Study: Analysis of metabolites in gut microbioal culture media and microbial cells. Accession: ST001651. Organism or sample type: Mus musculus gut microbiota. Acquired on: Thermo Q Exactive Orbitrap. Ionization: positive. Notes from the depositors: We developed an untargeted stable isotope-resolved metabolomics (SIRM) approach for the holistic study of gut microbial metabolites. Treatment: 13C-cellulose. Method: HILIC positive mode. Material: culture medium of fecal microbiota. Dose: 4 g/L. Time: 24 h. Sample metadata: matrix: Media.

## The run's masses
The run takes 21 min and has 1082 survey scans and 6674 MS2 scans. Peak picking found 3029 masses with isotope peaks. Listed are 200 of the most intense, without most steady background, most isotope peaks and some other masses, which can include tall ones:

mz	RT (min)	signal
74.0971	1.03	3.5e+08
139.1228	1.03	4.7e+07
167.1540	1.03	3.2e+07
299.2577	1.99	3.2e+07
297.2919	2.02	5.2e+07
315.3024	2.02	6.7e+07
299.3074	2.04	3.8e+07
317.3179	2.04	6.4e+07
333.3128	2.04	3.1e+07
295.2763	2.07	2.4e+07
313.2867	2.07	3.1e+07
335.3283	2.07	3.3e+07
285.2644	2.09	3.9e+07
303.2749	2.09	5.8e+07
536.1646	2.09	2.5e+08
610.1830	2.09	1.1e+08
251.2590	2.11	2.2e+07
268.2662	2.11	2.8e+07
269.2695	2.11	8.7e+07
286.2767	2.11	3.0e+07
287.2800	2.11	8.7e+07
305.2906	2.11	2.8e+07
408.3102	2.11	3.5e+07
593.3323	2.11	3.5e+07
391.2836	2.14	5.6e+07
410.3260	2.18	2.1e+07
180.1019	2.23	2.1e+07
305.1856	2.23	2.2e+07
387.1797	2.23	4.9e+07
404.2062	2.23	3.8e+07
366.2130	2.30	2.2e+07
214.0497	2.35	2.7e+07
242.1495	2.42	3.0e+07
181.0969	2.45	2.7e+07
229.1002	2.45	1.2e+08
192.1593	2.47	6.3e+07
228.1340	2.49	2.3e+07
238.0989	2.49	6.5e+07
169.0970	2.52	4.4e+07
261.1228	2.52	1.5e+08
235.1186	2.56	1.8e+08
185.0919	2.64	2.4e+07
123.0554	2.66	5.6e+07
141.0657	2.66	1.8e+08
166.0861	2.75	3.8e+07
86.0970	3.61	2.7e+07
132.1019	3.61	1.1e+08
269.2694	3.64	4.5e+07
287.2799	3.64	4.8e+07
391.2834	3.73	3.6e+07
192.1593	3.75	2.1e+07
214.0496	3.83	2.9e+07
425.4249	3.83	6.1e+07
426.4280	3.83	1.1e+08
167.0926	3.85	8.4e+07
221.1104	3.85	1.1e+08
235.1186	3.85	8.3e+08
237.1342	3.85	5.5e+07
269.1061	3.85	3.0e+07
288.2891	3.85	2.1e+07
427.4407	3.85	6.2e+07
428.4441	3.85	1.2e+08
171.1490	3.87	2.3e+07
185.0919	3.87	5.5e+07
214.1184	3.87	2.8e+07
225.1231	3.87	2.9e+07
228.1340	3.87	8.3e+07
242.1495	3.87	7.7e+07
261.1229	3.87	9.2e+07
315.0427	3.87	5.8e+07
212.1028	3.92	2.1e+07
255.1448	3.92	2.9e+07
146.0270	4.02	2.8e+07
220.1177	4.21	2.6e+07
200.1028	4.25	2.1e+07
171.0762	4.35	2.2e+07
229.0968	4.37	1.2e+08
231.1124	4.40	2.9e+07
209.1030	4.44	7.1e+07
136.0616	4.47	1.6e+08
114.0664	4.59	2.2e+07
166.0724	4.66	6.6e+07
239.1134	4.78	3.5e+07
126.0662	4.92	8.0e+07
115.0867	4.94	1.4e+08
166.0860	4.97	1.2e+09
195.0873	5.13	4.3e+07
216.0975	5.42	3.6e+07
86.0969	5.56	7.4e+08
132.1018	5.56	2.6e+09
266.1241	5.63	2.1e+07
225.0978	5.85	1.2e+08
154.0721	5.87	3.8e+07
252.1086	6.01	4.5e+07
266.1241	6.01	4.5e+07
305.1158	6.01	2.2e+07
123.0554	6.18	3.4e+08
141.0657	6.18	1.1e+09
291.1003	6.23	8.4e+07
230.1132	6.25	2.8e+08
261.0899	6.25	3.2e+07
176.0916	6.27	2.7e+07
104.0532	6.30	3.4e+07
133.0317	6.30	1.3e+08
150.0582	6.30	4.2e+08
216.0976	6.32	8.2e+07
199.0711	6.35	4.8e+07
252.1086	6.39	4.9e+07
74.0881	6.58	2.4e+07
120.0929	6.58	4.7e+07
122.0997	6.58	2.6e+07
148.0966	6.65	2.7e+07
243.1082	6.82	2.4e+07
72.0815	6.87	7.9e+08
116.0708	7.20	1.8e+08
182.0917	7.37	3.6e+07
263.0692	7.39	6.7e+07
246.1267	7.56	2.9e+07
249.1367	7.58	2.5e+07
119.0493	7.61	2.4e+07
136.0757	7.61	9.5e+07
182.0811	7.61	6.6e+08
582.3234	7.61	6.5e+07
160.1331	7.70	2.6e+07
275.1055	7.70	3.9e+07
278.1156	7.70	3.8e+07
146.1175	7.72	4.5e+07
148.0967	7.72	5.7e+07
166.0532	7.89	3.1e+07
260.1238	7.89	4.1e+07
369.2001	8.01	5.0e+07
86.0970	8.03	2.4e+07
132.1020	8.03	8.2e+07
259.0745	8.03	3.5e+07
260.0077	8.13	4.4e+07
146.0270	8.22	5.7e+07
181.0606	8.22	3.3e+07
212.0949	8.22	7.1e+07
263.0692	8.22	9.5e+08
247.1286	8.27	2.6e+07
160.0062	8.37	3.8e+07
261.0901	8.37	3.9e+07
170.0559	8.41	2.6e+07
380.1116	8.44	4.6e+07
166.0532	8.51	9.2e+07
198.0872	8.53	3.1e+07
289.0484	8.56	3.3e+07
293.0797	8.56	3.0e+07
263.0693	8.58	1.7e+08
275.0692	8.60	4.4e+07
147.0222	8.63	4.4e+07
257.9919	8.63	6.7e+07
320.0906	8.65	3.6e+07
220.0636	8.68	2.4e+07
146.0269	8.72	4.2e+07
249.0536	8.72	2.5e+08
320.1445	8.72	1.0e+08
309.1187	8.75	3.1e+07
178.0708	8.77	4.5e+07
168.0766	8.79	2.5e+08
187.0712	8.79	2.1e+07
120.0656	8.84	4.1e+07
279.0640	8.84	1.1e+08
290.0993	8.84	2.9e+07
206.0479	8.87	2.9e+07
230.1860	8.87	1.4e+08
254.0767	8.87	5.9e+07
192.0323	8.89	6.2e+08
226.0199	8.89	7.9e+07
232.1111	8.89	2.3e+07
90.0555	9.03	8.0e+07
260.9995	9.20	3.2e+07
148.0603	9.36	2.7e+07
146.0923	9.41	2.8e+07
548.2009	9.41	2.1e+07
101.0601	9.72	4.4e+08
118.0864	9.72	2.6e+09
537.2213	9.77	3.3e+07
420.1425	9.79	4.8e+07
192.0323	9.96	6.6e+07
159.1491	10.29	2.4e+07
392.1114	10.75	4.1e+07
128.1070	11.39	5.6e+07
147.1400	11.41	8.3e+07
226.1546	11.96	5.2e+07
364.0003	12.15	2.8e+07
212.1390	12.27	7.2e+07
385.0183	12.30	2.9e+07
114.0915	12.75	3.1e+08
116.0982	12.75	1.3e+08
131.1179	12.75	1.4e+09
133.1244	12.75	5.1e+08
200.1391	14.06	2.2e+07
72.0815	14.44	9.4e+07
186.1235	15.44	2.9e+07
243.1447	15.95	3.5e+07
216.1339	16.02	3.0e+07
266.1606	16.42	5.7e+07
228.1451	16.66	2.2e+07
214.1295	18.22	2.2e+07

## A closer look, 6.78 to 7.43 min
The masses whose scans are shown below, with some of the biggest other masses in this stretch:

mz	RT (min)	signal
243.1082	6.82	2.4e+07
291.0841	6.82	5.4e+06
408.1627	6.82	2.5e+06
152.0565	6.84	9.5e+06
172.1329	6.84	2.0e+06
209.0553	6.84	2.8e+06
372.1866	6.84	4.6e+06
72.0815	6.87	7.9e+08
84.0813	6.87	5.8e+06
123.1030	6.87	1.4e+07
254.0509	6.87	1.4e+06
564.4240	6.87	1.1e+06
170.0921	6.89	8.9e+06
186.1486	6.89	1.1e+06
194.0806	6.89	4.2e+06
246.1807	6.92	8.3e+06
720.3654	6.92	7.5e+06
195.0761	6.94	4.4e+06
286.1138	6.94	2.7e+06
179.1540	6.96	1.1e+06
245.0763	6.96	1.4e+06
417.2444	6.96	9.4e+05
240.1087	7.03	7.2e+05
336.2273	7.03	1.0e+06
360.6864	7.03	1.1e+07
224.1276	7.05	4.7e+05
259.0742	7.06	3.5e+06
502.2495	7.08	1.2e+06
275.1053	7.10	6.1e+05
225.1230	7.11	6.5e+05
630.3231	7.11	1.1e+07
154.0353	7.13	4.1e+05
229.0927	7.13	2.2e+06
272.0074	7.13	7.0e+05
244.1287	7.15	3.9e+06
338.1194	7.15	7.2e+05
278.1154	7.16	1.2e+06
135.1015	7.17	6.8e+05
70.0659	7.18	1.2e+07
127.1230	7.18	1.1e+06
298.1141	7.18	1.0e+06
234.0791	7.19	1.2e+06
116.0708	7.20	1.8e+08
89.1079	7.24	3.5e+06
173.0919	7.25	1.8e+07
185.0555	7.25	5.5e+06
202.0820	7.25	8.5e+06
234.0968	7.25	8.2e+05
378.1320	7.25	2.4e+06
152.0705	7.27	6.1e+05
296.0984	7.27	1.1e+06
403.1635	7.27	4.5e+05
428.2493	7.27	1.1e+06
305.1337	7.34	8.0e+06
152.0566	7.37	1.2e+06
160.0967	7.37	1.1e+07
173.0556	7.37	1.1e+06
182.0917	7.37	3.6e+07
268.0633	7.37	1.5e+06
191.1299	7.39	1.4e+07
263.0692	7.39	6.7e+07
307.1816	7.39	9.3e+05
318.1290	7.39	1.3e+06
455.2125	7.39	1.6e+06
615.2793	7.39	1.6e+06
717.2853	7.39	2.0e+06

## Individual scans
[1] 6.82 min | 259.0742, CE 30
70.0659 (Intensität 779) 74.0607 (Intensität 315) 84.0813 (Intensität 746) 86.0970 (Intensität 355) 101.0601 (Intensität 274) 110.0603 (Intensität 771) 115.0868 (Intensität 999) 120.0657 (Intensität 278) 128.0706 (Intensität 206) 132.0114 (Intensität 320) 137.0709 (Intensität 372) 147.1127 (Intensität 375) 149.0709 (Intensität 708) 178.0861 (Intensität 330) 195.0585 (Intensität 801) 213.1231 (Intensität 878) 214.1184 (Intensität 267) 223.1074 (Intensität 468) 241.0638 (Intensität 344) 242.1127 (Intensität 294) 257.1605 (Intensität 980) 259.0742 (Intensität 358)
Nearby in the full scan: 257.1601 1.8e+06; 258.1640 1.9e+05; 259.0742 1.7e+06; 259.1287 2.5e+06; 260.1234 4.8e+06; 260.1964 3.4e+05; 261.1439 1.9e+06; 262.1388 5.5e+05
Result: Ion formula probably C10H15N2O4S+. The spectrum may be mixed.
Peak formulas, by exact mass:
259.0742 = C10H15N2O4S+ (precursor)
241.0638 = C10H13N2O3S+ (loss of H2O)
195.0585 = C9H11N2OS+ (loss of CH2O2 + H2O)
178.0861 = C10H12NO2+ (loss of H3NO2S)
149.0709 = C8H9N2O+
137.0709 = C7H9N2O+
132.0114 = C4H6NO2S+
128.0706 = C6H10NO2+
120.0657 = C4H10NO3+
115.0868 = C5H11N2O+
110.0603 = C6H8NO+
101.0601 = C5H9O2+
86.0970 = C5H12N+
84.0813 = C5H10N+
74.0607 = C3H8NO+
70.0659 = C4H8N+

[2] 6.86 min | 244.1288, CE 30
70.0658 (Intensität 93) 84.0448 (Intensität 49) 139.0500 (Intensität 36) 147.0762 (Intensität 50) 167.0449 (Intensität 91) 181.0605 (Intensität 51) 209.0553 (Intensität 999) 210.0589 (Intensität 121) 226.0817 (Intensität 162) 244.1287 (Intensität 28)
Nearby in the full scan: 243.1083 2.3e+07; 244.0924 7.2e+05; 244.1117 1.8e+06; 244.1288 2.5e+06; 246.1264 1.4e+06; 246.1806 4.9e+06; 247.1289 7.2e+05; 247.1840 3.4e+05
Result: The ion is C10H18N3O4+. Another ion of the same compound would help confirm this. Much of the strong signal is not assigned to this ion. The spectrum may be mixed.

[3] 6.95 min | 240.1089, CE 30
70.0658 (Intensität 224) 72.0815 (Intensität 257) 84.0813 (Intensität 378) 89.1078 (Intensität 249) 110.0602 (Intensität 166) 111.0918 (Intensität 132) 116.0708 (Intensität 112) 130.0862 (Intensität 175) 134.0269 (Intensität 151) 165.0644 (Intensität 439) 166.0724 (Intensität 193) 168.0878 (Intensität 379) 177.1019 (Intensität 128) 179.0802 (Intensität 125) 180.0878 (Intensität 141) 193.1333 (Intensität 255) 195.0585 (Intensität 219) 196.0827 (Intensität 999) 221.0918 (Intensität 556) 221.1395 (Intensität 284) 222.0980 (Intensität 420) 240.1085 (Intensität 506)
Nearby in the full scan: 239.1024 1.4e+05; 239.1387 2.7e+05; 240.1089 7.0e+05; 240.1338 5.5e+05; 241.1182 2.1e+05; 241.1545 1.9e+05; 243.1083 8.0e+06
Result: Tentatively Dihydrobiopterin, CC(O)C(O)C1=Nc2c([nH]c(N)nc2=O)NC1 or a related isomer (C9H13N5O3, [M+H]+). Class: Pteridines and derivatives.
Candidates for C9H13N5O3 [M+H]+, with the chance of each:
Dihydrobiopterin, CC(O)C(O)C1=Nc2c([nH]c(N)nc2=O)NC1 (0.24)
something else (0.76)
Peak formulas, by exact mass:
240.1085 = C9H14N5O3+ (precursor)
222.0980 = C9H12N5O2+ (loss of H2O)
221.0918 = C9H11N5O2+•
196.0827 = C7H10N5O2+ (loss of C2H4O)
180.0878 = C7H10N5O+ (loss of C2H4O2)
179.0802 = C7H9N5O+•
177.1019 = C8H11N5+•
168.0878 = C6H10N5O+ (loss of C3H4O2)
166.0724 = C6H8N5O+ (loss of C3H6O2)
165.0644 = C6H7N5O+•
130.0862 = C6H12NO2+
116.0708 = C5H10NO2+
111.0918 = C6H11N2+
110.0602 = C6H8NO+
84.0813 = C5H10N+
72.0815 = C4H10N+
70.0658 = C4H8N+

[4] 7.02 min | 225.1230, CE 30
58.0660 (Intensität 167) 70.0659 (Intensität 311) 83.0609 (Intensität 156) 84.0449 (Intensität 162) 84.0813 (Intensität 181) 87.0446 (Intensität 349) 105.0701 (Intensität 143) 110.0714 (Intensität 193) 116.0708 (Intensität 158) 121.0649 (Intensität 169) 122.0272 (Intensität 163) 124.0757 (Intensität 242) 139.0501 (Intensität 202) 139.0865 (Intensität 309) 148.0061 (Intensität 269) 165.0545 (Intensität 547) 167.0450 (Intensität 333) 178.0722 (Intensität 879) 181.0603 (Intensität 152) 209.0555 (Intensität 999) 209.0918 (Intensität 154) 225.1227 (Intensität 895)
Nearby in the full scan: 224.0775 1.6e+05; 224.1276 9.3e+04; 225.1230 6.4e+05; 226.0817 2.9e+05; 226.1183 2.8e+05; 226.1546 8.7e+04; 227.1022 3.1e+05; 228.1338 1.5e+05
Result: Ion formula probably C11H17N2O3+. This spectrum alone may not be enough to confirm it.
Peak formulas, by exact mass:
225.1227 = C11H17N2O3+ (precursor)
209.0918 = C10H13N2O3+ (loss of CH4)
181.0603 = C8H9N2O3+ (loss of C3H8)
167.0450 = C7H7N2O3+ (loss of C4H10)
165.0545 = C9H9O3+ (loss of C2H8N2)
139.0865 = C7H11N2O+ (loss of C4H6O2)
139.0501 = C6H7N2O2+ (loss of C5H10O)
124.0757 = C7H10NO+
121.0649 = C8H9O+
116.0708 = C5H10NO2+
105.0701 = C8H9+
87.0446 = C4H7O2+
84.0813 = C5H10N+
84.0449 = C4H6NO+
83.0609 = C4H7N2+
70.0659 = C4H8N+
58.0660 = C3H8N+

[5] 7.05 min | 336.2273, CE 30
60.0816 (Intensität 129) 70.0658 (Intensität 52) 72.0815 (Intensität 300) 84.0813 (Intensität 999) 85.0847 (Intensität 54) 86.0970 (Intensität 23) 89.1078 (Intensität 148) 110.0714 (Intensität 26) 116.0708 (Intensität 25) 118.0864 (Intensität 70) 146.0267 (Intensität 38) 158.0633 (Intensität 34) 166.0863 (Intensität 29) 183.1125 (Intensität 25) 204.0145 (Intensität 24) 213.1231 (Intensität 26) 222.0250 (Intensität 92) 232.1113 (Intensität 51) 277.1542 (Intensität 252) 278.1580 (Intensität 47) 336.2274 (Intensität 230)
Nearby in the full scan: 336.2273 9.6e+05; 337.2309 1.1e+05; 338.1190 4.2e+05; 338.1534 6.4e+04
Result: C18H30N3O3+; most likely C18H30N3O3 as [M]+. No structure assigned. Class: Carboxylic acids and derivatives.
Candidates for C18H30N3O3 [M]+, with the chance of each:
C[N+](C)(C)CCCCC(N)C(=O)NC(Cc1ccccc1)C(=O)O (in silico) (0.21)
something else (0.79)
Peak formulas, by exact mass:
336.2274 = C18H30N3O3+ (precursor)
277.1542 = C15H21N2O3+ (loss of C3H9N)
118.0864 = C5H12NO2+
89.1078 = C4H13N2+
84.0813 = C5H10N+
72.0815 = C4H10N+
70.0658 = C4H8N+
60.0816 = C3H10N+

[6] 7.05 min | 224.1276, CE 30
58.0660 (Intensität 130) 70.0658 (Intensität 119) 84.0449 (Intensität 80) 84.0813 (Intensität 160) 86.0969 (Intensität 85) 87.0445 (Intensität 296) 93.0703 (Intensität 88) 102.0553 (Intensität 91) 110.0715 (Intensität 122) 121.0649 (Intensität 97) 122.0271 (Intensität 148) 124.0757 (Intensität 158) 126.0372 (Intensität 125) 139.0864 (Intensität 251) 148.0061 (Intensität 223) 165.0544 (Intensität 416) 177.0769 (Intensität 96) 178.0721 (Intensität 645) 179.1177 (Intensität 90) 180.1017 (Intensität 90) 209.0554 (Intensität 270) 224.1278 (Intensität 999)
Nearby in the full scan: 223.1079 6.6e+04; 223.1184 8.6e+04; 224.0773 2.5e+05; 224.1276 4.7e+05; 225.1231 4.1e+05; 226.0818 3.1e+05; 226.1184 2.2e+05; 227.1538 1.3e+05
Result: Ion formula probably C12H18NO3+. This spectrum alone may not be enough to confirm it.

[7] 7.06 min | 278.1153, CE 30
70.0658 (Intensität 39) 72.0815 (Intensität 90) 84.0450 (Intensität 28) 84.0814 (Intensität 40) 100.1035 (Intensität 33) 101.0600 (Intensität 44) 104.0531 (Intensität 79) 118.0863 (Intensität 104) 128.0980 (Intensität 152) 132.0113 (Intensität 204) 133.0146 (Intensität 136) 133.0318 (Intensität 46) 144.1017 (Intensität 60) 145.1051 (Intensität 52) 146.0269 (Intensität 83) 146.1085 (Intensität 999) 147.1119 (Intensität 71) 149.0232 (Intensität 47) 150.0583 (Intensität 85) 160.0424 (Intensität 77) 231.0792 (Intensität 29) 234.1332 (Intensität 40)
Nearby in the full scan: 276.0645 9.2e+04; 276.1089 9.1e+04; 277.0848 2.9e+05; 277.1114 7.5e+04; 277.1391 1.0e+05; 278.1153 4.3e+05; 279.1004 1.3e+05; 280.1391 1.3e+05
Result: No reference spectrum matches. No confident formula. Fragments with one fitting formula: 118.0863 C5H12NO2+, 72.0815 C4H10N+.

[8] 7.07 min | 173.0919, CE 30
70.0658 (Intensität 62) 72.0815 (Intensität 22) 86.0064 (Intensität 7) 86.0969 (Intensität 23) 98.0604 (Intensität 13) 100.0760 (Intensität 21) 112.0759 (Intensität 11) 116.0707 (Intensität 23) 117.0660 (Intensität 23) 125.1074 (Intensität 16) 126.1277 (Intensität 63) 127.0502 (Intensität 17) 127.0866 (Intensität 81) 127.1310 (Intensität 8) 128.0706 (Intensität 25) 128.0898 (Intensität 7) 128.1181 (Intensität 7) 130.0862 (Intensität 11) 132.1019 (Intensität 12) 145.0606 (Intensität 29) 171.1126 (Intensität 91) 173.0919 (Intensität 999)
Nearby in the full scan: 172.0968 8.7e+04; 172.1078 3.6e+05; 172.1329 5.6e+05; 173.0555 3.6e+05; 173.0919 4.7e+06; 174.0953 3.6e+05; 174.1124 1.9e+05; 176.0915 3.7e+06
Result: C7H13N2O3+; most likely C7H12N2O3 as [M+H]+. No structure assigned.
Peak formulas, by exact mass:
173.0919 = C7H13N2O3+ (precursor)
145.0606 = C5H9N2O3+ (loss of C2H4)
130.0862 = C6H12NO2+ (loss of HNCO)
128.0706 = C6H10NO2+ (loss of CH3NO)
127.0866 = C6H11N2O+ (loss of CH2O2)
127.0502 = C5H7N2O2+ (loss of C2H6O)
117.0660 = C4H9N2O2+ (loss of C3H4O)
116.0707 = C5H10NO2+ (loss of C2H3NO)
112.0759 = C6H10NO+ (loss of CH3NO2)
100.0760 = C5H10NO+ (loss of C2H3NO2)
98.0604 = C5H8NO+ (loss of C2H5NO2)
86.0969 = C5H12N+ (loss of C2HNO3)
72.0815 = C4H10N+
70.0658 = C4H8N+

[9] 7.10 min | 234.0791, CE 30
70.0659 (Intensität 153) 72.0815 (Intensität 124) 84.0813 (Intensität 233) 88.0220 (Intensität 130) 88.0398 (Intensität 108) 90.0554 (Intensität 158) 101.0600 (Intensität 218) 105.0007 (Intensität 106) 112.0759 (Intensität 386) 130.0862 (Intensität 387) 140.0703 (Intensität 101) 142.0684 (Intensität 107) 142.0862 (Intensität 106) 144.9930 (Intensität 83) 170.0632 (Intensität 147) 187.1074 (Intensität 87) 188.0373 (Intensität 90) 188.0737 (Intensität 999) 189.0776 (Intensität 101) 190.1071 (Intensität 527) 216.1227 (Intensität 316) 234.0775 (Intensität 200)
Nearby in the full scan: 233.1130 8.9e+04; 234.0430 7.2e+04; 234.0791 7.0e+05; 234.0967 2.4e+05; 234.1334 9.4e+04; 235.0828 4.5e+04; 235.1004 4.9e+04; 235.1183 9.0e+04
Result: C9H16NO4S+; most likely C9H15NO4S as [M+H]+. No structure assigned. Class: Carboxylic acids and derivatives.
Peak formulas, by exact mass:
234.0775 = C9H16NO4S+ (precursor)
190.1071 = C8H16NO4+ (loss of CS)
188.0737 = C8H14NO2S+ (loss of CH2O2)
188.0373 = C7H10NO3S+ (loss of C2H6O)
170.0632 = C8H12NOS+ (loss of CH2O2 + H2O)
142.0862 = C7H12NO2+ (loss of C2H4O2S)
142.0684 = C7H12NS+ (loss of C2H4O4)
140.0703 = C7H10NO2+ (loss of C2H6O2S)
130.0862 = C6H12NO2+
112.0759 = C6H10NO+
105.0007 = C3H5O2S+
101.0600 = C5H9O2+
90.0554 = C3H8NO2+
88.0398 = C3H6NO2+
88.0220 = C3H6NS+
84.0813 = C5H10N+
72.0815 = C4H10N+
70.0659 = C4H8N+

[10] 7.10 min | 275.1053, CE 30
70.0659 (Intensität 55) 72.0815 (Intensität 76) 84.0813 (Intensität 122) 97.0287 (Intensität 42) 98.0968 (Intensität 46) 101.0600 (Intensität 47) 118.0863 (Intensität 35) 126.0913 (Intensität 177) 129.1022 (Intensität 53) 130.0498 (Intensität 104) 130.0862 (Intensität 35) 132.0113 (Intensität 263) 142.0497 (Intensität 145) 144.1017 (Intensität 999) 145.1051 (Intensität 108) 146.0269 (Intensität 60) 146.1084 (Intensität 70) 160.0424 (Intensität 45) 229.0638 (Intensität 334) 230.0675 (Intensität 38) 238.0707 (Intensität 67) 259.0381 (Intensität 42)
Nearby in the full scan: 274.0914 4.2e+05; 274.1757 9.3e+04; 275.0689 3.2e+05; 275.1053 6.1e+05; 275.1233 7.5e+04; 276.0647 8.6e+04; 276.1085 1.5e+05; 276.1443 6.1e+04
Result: Ion formula probably C11H19N2O4S+. Another ion of the same compound would help confirm this.
Peak formulas, by exact mass:
229.0638 = C9H13N2O3S+ (loss of C2H6O)
160.0424 = C6H10NO2S+
146.0269 = C5H8NO2S+
144.1017 = C7H14NO2+
142.0497 = C6H8NO3+
132.0113 = C4H6NO2S+
130.0498 = C5H8NO3+
129.1022 = C6H13N2O+
126.0913 = C7H12NO+
101.0600 = C5H9O2+
98.0968 = C6H12N+
97.0287 = C5H5O2+
84.0813 = C5H10N+
72.0815 = C4H10N+
70.0659 = C4H8N+

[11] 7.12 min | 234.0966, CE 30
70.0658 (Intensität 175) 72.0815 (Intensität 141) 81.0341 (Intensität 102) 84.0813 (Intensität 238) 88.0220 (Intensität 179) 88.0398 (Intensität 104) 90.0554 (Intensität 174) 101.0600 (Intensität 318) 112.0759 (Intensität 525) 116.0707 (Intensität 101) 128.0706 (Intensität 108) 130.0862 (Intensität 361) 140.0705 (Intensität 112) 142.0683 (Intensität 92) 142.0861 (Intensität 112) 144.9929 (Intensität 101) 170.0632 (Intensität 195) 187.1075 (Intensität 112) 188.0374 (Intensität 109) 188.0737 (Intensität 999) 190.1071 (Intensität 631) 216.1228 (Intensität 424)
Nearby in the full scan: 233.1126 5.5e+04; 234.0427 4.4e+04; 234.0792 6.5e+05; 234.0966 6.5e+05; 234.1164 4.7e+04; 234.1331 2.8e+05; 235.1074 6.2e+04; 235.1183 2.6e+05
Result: Ion formula probably C9H16NO6+. The spectrum may be mixed.
Peak formulas, by exact mass:
190.1071 = C8H16NO4+ (loss of CO2)
142.0861 = C7H12NO2+ (loss of C2H4O4)
140.0705 = C7H10NO2+ (loss of C2H6O4)
130.0862 = C6H12NO2+
128.0706 = C6H10NO2+
116.0707 = C5H10NO2+
112.0759 = C6H10NO+
101.0600 = C5H9O2+
90.0554 = C3H8NO2+
88.0398 = C3H6NO2+
84.0813 = C5H10N+
81.0341 = C5H5O+
72.0815 = C4H10N+
70.0658 = C4H8N+

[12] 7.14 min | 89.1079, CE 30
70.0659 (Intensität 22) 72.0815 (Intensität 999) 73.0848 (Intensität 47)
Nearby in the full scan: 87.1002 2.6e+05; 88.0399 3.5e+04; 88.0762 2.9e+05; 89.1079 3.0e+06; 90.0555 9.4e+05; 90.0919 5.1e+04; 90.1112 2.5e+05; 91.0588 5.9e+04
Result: C4H13N2+; most likely C4H12N2 as [M+H]+. No structure assigned. Class: Organonitrogen compounds.
Candidates for C4H12N2 [M+H]+, with the chance of each:
Putrescine, NCCCCN (0.11)
1,1-Dimethylethylenediamine, CN(C)CCN (0.05)
N-Ethylethylenediamine, CCNCCN (0.03)
something else (0.81)
Peak formulas, by exact mass:
72.0815 = C4H10N+ (loss of NH3)

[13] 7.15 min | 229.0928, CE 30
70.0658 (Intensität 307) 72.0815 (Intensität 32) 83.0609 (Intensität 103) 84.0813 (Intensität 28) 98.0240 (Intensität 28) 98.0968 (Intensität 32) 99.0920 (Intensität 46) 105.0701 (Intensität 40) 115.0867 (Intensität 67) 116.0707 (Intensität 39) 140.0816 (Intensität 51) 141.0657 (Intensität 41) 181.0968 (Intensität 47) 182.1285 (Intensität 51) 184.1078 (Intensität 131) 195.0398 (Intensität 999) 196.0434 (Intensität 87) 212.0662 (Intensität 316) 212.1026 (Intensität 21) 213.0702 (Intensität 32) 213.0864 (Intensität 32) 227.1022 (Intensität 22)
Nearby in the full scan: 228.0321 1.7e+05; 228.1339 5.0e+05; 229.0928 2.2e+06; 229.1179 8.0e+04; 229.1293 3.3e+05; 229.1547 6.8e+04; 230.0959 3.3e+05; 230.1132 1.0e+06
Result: Ion formula probably C8H13N4O4+. Much of the strong signal is not assigned to this ion.

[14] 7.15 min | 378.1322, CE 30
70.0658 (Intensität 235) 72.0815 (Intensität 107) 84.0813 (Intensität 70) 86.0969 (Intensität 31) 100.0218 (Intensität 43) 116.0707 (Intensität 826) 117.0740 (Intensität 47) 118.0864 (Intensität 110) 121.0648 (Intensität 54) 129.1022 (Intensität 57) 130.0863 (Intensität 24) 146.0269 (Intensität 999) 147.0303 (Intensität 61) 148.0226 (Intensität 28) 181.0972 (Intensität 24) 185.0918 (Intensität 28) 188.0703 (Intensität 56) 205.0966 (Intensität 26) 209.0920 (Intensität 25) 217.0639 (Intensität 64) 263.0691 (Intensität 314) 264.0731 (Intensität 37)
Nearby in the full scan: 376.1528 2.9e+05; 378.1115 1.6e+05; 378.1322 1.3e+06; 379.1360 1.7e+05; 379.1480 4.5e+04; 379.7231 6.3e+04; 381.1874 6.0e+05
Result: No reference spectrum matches. Formula candidates: C14H24N3O7S+ 0.20. Fragments with one fitting formula: 118.0864 C5H12NO2+, 116.0707 C5H10NO2+, 84.0813 C5H10N+, 72.0815 C4H10N+, 70.0658 C4H8N+. Often a marker: 70.0658 (proline immonium); isomers are possible.

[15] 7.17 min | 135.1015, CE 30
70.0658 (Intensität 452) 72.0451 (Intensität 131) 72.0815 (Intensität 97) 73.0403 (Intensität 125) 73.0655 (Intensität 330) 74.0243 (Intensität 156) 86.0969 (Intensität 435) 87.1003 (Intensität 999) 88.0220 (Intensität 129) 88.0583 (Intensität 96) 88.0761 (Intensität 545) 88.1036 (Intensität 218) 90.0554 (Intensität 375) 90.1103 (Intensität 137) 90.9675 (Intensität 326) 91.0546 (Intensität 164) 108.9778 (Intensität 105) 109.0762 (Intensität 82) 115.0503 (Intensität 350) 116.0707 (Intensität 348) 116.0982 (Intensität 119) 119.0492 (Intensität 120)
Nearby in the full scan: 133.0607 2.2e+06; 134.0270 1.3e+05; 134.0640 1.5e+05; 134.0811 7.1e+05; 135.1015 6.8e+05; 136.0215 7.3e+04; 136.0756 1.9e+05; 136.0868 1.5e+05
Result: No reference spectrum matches. No confident formula. Fragments with one fitting formula: 90.0554 C3H8NO2+, 88.0761 C4H10NO+, 86.0969 C5H12N+, 73.0655 C4H9O+, 72.0815 C4H10N+, 70.0658 C4H8N+. Often a marker: 86.0969 (leucine or isoleucine immonium), 70.0658 (proline immonium); isomers are possible.

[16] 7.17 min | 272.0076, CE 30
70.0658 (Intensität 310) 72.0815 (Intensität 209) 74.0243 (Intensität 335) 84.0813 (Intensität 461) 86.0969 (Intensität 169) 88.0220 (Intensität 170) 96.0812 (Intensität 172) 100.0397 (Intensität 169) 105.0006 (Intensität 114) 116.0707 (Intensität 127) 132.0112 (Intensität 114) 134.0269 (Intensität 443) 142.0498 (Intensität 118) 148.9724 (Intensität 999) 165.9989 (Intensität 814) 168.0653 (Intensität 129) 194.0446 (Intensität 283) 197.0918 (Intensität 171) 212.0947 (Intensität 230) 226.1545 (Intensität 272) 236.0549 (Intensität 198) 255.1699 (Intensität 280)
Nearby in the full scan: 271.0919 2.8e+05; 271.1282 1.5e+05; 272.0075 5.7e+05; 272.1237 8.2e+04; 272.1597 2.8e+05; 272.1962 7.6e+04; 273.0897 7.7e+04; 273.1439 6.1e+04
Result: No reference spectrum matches. Formula candidates: C6H12NO7P2+ 0.15; C6H10NO9S+ 0.10. Fragments with one fitting formula: 116.0707 C5H10NO2+, 100.0397 C4H6NO2+, 74.0243 C2H4NO2+, 70.0658 C4H8N+. Often a marker: 70.0658 (proline immonium); isomers are possible.

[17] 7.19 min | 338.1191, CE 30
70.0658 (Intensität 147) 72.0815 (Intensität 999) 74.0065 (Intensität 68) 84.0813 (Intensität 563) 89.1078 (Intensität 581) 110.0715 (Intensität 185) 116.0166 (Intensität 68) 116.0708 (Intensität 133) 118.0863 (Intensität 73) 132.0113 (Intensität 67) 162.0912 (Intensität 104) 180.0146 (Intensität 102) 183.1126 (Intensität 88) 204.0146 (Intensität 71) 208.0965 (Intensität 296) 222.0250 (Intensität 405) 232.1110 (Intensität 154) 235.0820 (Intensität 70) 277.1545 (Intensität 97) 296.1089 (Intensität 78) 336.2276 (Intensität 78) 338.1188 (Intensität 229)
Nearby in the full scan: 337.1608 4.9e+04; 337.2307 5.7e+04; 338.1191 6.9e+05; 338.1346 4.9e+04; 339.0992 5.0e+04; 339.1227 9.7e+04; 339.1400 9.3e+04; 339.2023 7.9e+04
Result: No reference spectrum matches. Formula candidates: C11H20N3O9+ 0.45. Fragments with one fitting formula: 118.0863 C5H12NO2+, 116.0708 C5H10NO2+, 89.1078 C4H13N2+, 84.0813 C5H10N+, 72.0815 C4H10N+, 70.0658 C4H8N+. Often a marker: 84.0813 (lysine or pipecolate immonium); isomers are possible.

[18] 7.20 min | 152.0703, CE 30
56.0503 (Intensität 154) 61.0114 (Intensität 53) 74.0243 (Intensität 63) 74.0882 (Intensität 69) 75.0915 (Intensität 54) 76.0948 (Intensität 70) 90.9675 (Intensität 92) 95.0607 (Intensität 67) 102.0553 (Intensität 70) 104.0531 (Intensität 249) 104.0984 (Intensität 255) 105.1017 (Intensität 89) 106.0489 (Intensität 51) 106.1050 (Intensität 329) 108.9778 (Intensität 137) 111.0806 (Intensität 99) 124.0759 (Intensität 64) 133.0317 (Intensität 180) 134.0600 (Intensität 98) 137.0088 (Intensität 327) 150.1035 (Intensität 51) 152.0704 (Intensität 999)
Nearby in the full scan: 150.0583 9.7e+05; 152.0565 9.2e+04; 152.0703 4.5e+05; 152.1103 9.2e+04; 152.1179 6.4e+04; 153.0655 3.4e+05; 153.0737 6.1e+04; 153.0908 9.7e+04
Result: Ion formula probably C8H10NO2+.

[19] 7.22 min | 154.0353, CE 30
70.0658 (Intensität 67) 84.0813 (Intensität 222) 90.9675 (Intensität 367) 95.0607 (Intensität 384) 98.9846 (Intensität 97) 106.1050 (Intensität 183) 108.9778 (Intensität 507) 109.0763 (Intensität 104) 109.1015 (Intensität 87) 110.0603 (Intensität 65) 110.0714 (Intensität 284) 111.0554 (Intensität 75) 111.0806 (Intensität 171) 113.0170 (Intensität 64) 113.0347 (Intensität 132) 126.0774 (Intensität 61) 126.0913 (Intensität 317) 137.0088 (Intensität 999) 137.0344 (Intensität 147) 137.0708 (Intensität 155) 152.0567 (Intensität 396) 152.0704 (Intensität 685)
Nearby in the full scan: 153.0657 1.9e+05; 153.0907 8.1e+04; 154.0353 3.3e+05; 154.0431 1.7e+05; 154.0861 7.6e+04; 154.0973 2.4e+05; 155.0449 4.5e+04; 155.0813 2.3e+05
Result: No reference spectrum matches. No confident formula. Neutral losses: NH3 to 137.0088, C2H7N to 108.9778. The spectrum may be mixed.

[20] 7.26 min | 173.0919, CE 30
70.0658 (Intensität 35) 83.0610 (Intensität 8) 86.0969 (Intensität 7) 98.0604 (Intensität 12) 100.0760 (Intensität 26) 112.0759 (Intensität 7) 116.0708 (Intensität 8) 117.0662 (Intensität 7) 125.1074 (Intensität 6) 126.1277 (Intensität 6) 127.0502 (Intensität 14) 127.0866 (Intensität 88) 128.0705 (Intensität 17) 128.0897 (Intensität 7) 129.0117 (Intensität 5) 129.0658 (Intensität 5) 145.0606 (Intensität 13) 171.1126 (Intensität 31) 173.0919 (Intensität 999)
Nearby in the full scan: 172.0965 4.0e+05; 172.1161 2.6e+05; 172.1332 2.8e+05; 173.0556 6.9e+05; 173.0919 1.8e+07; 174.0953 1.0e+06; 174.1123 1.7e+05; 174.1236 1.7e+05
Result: C7H13N2O3+; most likely C7H12N2O3 as [M+H]+. No structure assigned. Class: Carboxylic acids and derivatives.
Peak formulas, by exact mass:
173.0919 = C7H13N2O3+ (precursor)
145.0606 = C5H9N2O3+ (loss of C2H4)
129.0658 = C5H9N2O2+ (loss of C2H4O)
128.0705 = C6H10NO2+ (loss of CH3NO)
127.0866 = C6H11N2O+ (loss of CH2O2)
127.0502 = C5H7N2O2+ (loss of C2H6O)
117.0662 = C4H9N2O2+ (loss of C3H4O)
116.0708 = C5H10NO2+ (loss of C2H3NO)
112.0759 = C6H10NO+ (loss of CH3NO2)
100.0760 = C5H10NO+ (loss of C2H3NO2)
98.0604 = C5H8NO+ (loss of C2H5NO2)
86.0969 = C5H12N+ (loss of C2HNO3)
83.0610 = C4H7N2+ (loss of C3H6O3)
70.0658 = C4H8N+

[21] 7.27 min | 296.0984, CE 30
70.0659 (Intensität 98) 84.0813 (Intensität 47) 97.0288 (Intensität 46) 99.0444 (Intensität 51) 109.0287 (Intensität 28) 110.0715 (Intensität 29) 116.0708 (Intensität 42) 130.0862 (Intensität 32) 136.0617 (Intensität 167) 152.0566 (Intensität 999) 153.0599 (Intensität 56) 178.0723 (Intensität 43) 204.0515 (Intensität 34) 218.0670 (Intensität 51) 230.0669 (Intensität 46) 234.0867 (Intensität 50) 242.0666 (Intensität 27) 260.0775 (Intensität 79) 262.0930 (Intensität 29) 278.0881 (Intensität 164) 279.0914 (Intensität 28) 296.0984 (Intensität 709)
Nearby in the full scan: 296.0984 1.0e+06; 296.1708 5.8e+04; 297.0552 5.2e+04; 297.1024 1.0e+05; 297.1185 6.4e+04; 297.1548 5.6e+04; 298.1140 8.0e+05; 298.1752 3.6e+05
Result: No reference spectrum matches. No confident formula. Neutral losses: H2O to 278.0881. Fragments with one fitting formula: 99.0444 C5H7O2+, 70.0659 C4H8N+.

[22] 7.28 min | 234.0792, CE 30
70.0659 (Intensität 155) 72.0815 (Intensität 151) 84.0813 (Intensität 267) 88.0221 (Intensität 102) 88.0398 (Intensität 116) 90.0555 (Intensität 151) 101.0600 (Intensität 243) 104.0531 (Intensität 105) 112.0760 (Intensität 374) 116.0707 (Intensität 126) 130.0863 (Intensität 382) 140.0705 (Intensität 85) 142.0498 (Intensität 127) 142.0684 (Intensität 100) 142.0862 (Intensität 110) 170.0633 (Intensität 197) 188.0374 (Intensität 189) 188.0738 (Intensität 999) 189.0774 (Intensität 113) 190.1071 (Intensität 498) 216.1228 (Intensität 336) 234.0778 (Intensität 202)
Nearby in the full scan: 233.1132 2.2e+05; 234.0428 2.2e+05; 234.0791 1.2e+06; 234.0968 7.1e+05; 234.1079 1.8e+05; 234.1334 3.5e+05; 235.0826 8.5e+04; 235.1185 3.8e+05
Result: C9H16NO4S+; most likely C9H15NO4S as [M+H]+. No structure assigned. Class: Carboxylic acids and derivatives. The spectrum may be mixed.
Peak formulas, by exact mass:
234.0778 = C9H16NO4S+ (precursor)
190.1071 = C8H16NO4+ (loss of CS)
188.0738 = C8H14NO2S+ (loss of CH2O2)
188.0374 = C7H10NO3S+ (loss of C2H6O)
170.0633 = C8H12NOS+ (loss of CH2O2 + H2O)
142.0862 = C7H12NO2+ (loss of C2H4O2S)
142.0684 = C7H12NS+ (loss of C2H4O4)
142.0498 = C6H8NO3+ (loss of C3H8OS)
140.0705 = C7H10NO2+ (loss of C2H6O2S)
130.0863 = C6H12NO2+
116.0707 = C5H10NO2+
112.0760 = C6H10NO+
104.0531 = C4H10NS+
101.0600 = C5H9O2+
90.0555 = C3H8NO2+
88.0398 = C3H6NO2+
88.0221 = C3H6NS+
84.0813 = C5H10N+
72.0815 = C4H10N+
70.0659 = C4H8N+

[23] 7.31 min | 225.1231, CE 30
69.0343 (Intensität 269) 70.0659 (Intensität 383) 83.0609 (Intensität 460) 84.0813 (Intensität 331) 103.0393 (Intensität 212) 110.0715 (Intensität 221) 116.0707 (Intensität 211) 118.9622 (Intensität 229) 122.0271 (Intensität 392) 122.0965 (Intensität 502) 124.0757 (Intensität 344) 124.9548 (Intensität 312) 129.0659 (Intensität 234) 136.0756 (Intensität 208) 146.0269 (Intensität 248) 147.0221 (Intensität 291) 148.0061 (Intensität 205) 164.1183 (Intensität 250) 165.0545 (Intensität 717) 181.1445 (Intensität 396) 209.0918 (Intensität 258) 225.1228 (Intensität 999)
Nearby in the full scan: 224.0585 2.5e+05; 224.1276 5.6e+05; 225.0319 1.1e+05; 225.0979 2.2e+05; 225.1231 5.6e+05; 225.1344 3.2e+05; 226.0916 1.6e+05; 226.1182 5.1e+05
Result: Ion formula probably C11H17N2O3+. The spectrum may be mixed.
Peak formulas, by exact mass:
225.1228 = C11H17N2O3+ (precursor)
209.0918 = C10H13N2O3+ (loss of CH4)
165.0545 = C9H9O3+ (loss of C2H8N2)
136.0756 = C8H10NO+ (loss of C3H7NO2)
129.0659 = C5H9N2O2+ (loss of C6H8O)
124.0757 = C7H10NO+
122.0965 = C8H12N+
116.0707 = C5H10NO2+
103.0393 = C4H7O3+
84.0813 = C5H10N+
83.0609 = C4H7N2+
70.0659 = C4H8N+
69.0343 = C4H5O+

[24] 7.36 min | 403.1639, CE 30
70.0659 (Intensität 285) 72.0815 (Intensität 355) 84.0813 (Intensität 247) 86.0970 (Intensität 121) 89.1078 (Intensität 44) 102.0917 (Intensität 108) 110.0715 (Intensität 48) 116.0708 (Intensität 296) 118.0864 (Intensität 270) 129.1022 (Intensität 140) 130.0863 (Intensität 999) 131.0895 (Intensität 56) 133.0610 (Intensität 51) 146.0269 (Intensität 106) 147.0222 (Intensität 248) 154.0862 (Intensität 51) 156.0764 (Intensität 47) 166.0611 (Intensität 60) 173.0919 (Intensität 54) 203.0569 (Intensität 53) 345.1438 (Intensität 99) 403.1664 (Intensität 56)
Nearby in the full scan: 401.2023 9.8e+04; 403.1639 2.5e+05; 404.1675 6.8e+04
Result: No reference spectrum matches. Formula candidates: C16H27N4O6S+ 0.11. Fragments with one fitting formula: 173.0919 C7H13N2O3+, 118.0864 C5H12NO2+, 116.0708 C5H10NO2+, 102.0917 C5H12NO+, 86.0970 C5H12N+, 84.0813 C5H10N+, 72.0815 C4H10N+, 70.0659 C4H8N+. Often a marker: 84.0813 (lysine or pipecolate immonium), 70.0659 (proline immonium); isomers are possible.

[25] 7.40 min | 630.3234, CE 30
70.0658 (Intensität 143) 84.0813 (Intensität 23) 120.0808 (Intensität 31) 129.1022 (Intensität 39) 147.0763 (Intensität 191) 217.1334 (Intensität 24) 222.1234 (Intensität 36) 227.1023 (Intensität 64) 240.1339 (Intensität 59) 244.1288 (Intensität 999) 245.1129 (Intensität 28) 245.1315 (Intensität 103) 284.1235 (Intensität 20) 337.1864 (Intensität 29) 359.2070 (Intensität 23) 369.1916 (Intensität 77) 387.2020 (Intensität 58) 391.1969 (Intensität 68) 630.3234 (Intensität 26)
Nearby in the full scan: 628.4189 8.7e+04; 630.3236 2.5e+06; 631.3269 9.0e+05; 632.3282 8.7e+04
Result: C30H44N7O8+; most likely C30H43N7O8 as [M+H]+. No structure assigned.
Candidates for C30H43N7O8 [M+H]+, with the chance of each:
NCCCCC(NC(=O)C1CCC(=O)N1)C(=O)NC(Cc1ccccc1)C(=O)N1CCCC1C(=O)NC(CCC(N)=O)C(=O)O (in silico) (0.23)
something else (0.77)
Peak formulas, by exact mass:
630.3234 = C30H44N7O8+ (precursor)
244.1288 = C10H18N3O4+
240.1339 = C11H18N3O3+
227.1023 = C10H15N2O4+
147.0763 = C5H11N2O3+
70.0658 = C4H8N+

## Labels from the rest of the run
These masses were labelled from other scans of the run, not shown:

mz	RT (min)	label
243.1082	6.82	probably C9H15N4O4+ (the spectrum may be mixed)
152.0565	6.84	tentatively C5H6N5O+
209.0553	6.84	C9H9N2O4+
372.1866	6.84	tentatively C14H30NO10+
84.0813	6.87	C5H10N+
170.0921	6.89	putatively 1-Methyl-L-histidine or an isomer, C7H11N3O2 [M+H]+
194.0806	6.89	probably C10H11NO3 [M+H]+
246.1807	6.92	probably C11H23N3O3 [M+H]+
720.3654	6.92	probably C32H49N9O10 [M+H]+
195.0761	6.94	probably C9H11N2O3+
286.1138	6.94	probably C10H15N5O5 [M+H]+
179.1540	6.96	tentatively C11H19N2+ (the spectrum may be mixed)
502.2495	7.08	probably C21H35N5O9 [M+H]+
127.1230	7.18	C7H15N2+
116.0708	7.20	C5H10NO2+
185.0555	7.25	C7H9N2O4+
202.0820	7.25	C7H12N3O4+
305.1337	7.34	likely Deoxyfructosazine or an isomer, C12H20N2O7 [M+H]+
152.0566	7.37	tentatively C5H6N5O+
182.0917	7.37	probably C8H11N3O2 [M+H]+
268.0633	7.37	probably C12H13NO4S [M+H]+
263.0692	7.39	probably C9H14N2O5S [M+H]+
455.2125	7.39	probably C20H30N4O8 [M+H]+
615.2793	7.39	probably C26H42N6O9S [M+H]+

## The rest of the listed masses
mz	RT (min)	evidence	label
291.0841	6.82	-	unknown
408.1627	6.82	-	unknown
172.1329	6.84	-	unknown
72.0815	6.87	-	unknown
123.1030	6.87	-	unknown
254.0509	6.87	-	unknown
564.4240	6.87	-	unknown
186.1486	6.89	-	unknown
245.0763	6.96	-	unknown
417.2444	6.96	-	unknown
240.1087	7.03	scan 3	tentatively Dihydrobiopterin or an isomer, C9H13N5O3 [M+H]+
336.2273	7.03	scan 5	probably C18H30N3O3 [M]+
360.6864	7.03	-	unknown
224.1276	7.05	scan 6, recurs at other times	tentatively C12H18NO3+ (perhaps background, or a peak's tail)
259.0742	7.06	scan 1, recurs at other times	tentatively C10H15N2O4S+ (the spectrum may be mixed) (perhaps background, or a peak's tail)
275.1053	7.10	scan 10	tentatively C11H19N2O4S+
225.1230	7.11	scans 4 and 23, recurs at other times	tentatively C11H17N2O3+ (perhaps background, or a peak's tail)
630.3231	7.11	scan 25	probably C30H43N7O8 [M+H]+
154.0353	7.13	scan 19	unknown
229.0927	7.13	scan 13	tentatively C8H13N4O4+ (the spectrum may be mixed)
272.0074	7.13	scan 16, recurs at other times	unknown (perhaps background, or a peak's tail)
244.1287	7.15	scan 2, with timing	C10H18N3O4+, probably an in-source fragment of the molecule that gives 630.3231 (C30H43N7O8)
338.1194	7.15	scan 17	unknown
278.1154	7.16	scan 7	unknown
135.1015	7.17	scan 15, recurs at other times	unknown (perhaps background, or a peak's tail)
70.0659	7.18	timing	probably an in-source fragment of the molecule that gives 173.0919 (C7H12N2O3)
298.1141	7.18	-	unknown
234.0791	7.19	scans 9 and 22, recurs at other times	probably C9H15NO4S [M+H]+ (perhaps background, or a peak's tail)
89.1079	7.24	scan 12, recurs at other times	probably C4H12N2 [M+H]+ (perhaps background, or a peak's tail)
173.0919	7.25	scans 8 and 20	probably C7H12N2O3 [M+H]+
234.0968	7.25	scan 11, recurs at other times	tentatively C9H16NO6+ (the spectrum may be mixed) (perhaps background, or a peak's tail)
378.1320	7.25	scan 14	unknown
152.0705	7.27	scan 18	tentatively C8H10NO2+
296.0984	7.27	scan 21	unknown
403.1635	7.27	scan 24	unknown
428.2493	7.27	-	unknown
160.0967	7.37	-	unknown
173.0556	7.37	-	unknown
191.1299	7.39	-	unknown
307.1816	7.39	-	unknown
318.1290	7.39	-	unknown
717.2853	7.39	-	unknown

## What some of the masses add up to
- At 7.11 min, 2 masses probably come from one molecule, C30H43N7O8: 630.3231 [M+H]+ and 244.1287 fragment.
- At 7.25 min, 2 masses probably come from one molecule, C7H12N2O3: 173.0919 [M+H]+ and 70.0659 fragment.